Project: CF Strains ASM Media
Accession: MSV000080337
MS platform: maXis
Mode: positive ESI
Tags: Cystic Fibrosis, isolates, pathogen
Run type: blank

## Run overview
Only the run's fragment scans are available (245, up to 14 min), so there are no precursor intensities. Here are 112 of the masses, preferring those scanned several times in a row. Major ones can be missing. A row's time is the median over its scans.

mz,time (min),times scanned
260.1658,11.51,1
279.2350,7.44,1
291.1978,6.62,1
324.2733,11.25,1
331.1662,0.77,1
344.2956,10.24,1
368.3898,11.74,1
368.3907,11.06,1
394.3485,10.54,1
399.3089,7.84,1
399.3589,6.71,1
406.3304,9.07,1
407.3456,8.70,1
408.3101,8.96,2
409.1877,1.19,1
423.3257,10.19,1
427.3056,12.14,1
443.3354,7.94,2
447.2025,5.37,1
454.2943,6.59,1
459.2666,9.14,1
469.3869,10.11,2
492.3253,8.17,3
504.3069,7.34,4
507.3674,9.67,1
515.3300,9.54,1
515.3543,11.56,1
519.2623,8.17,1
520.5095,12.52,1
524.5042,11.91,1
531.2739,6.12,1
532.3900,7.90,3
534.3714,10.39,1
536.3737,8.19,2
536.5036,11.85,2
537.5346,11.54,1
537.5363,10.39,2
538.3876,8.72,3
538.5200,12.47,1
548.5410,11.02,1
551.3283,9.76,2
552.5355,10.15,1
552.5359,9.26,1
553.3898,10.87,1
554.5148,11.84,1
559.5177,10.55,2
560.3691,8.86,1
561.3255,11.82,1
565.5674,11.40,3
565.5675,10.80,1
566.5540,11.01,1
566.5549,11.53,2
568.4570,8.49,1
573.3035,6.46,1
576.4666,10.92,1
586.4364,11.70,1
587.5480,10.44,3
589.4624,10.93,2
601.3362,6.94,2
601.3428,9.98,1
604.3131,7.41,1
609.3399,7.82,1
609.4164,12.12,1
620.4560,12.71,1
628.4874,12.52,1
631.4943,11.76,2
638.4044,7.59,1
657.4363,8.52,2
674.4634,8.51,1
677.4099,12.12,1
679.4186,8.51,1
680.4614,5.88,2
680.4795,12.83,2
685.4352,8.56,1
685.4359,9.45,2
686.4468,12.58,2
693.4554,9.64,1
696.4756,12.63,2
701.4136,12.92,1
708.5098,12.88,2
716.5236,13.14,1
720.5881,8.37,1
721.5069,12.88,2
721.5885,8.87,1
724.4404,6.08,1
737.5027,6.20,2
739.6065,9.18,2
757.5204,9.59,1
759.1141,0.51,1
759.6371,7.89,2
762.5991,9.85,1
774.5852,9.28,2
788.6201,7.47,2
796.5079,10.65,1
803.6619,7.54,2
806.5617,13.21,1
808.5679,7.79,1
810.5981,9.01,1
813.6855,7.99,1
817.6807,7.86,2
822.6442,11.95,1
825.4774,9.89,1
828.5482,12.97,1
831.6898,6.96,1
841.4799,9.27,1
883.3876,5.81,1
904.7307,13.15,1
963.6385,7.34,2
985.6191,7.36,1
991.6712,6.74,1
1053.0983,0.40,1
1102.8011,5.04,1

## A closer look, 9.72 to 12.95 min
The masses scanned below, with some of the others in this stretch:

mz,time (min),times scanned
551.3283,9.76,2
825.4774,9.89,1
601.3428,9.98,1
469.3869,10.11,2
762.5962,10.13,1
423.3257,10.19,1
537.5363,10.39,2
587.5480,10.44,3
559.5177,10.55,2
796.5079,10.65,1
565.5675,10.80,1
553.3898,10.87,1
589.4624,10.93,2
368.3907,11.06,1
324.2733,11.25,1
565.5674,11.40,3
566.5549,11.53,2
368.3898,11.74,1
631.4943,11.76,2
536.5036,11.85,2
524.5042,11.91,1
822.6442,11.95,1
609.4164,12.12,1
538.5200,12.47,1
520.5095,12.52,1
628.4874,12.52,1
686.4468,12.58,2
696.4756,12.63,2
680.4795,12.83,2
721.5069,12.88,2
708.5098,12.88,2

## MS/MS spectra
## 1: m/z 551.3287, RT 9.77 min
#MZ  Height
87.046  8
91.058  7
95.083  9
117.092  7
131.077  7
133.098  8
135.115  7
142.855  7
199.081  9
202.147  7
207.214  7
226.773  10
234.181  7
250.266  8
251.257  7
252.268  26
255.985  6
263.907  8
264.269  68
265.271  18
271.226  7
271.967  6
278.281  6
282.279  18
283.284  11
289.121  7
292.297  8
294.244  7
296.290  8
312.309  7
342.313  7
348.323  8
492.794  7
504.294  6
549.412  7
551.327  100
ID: By mass alone: 117.092 C6H13O2+. No confident formula. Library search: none.

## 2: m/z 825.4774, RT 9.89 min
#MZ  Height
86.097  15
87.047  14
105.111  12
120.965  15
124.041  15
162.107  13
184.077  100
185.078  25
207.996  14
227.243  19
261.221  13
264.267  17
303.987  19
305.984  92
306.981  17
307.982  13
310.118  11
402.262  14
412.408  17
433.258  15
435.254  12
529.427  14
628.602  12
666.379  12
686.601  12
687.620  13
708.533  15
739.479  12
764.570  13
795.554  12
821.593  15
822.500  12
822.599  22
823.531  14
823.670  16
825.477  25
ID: Precursor loses C3H2O3 to 739.479. By mass alone: 86.097 C5H12N+. No confident formula. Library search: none.

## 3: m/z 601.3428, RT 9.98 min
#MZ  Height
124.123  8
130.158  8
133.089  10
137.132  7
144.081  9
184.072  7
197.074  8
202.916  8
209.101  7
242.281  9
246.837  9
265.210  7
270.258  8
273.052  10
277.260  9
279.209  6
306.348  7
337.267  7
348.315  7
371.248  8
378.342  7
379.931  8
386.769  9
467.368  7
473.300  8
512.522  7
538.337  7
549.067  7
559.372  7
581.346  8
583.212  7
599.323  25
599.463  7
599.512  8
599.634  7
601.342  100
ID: By mass alone: 144.081 C10H10N+, 137.132 C10H17+, 130.158 C8H20N+. No confident formula. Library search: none.

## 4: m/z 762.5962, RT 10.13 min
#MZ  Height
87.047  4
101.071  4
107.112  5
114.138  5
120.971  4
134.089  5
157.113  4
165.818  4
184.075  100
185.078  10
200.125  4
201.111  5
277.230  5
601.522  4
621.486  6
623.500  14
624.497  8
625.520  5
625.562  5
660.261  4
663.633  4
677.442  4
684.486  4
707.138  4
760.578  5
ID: A weak lead: PC 34:0, C42H84NO8P, [M+H]+.
Annotated peaks: 624.497: C33H71NO7P+; 623.500: C34H72O7P+; 621.486: C34H70O7P+; 601.522: C39H69O4+; 201.111: C10H17O4+; 184.075: C12H10NO+

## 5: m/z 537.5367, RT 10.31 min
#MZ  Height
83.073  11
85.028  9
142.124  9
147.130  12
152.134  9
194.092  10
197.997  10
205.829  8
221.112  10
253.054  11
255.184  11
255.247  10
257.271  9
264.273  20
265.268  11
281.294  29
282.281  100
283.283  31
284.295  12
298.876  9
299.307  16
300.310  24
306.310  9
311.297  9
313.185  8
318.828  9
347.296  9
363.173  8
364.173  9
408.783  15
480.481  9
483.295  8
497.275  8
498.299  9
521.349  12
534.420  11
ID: Ion formula probably C34H69N2O2+.
Candidates for C34H68N2O2 [M+H]+, with the chance of each: N-[2-(hexadecanoylamino)ethyl]hexadecanamide, CCCCCCCCCCCCCCCC(=O)NCCNC(=O)CCCCCCCCCCCCCCC, p=0.37; other, p=0.63
Annotated peaks: 480.481: C31H62NO2+; 311.297: C20H39O2+; 299.307: C18H39N2O+; 284.295: C18H38NO+; 282.281: C18H36NO+; 281.294: C18H37N2+; 142.124: C8H16NO+; 85.028: C4H5O2+

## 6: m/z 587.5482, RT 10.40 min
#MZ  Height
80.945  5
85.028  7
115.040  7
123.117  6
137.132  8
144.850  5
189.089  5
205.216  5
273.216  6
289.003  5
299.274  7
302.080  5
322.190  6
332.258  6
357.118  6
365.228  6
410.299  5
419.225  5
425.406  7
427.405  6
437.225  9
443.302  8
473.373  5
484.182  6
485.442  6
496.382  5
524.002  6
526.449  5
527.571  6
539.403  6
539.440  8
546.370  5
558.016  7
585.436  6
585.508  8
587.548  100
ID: Ion formula C36H72N2NaO2+; adduct and structure open. Another ion of the same compound would help confirm this.

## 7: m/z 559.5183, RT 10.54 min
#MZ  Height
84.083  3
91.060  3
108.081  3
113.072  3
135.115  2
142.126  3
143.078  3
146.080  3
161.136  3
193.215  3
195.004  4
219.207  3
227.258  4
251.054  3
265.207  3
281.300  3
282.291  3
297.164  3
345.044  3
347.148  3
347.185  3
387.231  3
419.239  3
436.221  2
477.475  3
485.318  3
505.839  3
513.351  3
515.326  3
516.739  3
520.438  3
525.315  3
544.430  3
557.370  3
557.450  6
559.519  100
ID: Ion formula C34H68N2NaO2+; adduct and structure open. Another ion of the same compound would help confirm this.

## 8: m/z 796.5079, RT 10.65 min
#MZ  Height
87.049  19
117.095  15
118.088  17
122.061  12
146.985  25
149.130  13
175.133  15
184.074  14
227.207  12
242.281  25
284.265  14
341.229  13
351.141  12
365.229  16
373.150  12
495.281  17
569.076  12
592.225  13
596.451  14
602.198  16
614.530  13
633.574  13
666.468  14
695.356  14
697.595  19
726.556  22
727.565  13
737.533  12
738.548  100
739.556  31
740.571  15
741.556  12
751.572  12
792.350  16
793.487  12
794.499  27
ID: By mass alone: 122.061 C7H8NO+. No confident formula. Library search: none.

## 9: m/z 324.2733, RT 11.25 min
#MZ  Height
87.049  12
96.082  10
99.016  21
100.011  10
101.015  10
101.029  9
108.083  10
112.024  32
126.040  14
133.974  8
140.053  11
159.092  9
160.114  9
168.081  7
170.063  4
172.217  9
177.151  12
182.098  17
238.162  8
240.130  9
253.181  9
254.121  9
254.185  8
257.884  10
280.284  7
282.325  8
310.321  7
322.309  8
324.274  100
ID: Precursor loses CO2 to 280.284. By mass alone: 96.082 C6H10N+. No confident formula. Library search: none.

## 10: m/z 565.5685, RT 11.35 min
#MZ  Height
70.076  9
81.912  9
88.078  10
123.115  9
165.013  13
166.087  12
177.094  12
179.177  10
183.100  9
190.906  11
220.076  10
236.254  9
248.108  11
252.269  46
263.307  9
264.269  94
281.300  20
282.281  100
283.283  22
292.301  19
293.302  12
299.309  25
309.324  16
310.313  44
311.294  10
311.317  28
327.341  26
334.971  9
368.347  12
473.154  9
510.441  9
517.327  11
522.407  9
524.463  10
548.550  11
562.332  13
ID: [M+H]+ of C36H72N2O2; a weak lead is N-[2-(hexadecanoylamino)ethyl]octadecanamide, CCCCCCCCCCCCCCCCCC(=O)NCCNC(=O)CCCCCCCCCCCCCCC or something close to it. A better scan would help confirm this.
Annotated peaks: 311.294: C20H39O2+; 310.313: C20H40NO+; 292.301: C20H38N+; 282.281: C18H36NO+; 264.269: C18H34N+; 252.269: C17H34N+

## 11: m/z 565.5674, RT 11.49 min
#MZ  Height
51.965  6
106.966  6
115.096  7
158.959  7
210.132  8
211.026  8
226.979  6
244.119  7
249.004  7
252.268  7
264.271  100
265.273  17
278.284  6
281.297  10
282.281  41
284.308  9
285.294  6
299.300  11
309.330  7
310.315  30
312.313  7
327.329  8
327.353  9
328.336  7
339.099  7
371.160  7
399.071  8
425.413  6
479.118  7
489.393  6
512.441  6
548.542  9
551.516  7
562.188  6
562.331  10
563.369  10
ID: Ion formula probably C36H73N2O2+.
Annotated peaks: 548.542: C36H70NO2+; 425.413: C26H53N2O2+; 282.281: C18H36NO+; 281.297: C18H37N2+; 278.284: C19H36N+; 264.271: C18H34N+; 252.268: C17H34N+

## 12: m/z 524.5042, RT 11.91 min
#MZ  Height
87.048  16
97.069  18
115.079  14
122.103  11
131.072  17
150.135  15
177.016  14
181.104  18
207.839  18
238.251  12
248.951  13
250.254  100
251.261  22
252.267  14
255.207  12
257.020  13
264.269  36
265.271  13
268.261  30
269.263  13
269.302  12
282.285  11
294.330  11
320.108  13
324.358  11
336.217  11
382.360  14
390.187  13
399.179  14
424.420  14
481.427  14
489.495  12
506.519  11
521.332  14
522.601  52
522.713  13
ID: A weak lead: Cer 33:1;O2, C33H65NO3, [M+H]+. Much of the strong signal is not assigned to this ion.

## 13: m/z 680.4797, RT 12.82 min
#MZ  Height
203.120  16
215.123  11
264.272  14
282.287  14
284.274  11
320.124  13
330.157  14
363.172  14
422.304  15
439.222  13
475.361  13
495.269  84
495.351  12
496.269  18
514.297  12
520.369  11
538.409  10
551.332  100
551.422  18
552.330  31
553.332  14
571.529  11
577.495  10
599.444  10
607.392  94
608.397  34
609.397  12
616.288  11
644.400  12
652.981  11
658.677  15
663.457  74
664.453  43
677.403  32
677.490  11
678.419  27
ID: Ion formula probably C42H67NO4P+. Likely class: Organic phosphoric acids and derivatives.
Annotated peaks: 664.453: C41H63NO4P+; 663.457: C42H64O4P+; 607.392: C38H56O4P+; 551.332: C34H48O4P+; 495.269: C30H40O4P+

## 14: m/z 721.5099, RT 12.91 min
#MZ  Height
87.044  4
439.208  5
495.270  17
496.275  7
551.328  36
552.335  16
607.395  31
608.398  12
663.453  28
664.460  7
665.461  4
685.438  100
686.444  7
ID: Ion formula probably C44H70N2O4P+. Another ion of the same compound would help confirm this.
Annotated peaks: 663.453: C42H64O4P+; 551.328: C34H48O4P+; 495.270: C30H40O4P+

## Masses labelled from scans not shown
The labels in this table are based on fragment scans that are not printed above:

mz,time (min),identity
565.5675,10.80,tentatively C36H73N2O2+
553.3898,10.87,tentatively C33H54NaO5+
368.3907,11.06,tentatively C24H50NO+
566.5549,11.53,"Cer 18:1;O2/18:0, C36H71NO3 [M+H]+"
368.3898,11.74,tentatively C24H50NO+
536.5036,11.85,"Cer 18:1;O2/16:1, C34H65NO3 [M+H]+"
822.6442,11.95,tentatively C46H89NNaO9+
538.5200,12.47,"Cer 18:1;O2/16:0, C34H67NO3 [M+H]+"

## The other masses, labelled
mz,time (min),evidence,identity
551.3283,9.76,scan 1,unknown
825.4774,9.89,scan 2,unknown
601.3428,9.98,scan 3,unknown
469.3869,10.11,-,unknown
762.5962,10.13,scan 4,"tentatively PC 34:0, C42H84NO8P [M+H]+"
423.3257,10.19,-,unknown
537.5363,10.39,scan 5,tentatively C34H69N2O2+
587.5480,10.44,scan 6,probably C36H72N2NaO2+
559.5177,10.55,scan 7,probably C34H68N2NaO2+
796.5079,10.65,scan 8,unknown
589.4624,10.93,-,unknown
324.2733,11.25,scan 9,unknown
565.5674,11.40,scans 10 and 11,"tentatively N-[2-(hexadecanoylamino)ethyl]octadecanamide or an isomer, C36H72N2O2 [M+H]+, usually a lab contaminant"
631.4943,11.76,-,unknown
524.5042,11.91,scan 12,"tentatively Cer 33:1;O2, C33H65NO3 [M+H]+ (the spectrum may be mixed)"
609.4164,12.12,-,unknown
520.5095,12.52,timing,probably [M+H-H2O]+ of the molecule that gives 538.5200 (Cer 18:1;O2/16:0)
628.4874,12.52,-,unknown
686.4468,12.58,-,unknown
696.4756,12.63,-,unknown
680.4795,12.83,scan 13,tentatively C42H67NO4P+
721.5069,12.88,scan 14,tentatively C44H70N2O4P+
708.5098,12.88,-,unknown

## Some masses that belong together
- At 12.47 min, 2 masses probably come from one molecule, Cer 18:1;O2/16:0 (C34H67NO3): 538.5200 [M+H]+ and 520.5095 [M+H-H2O]+.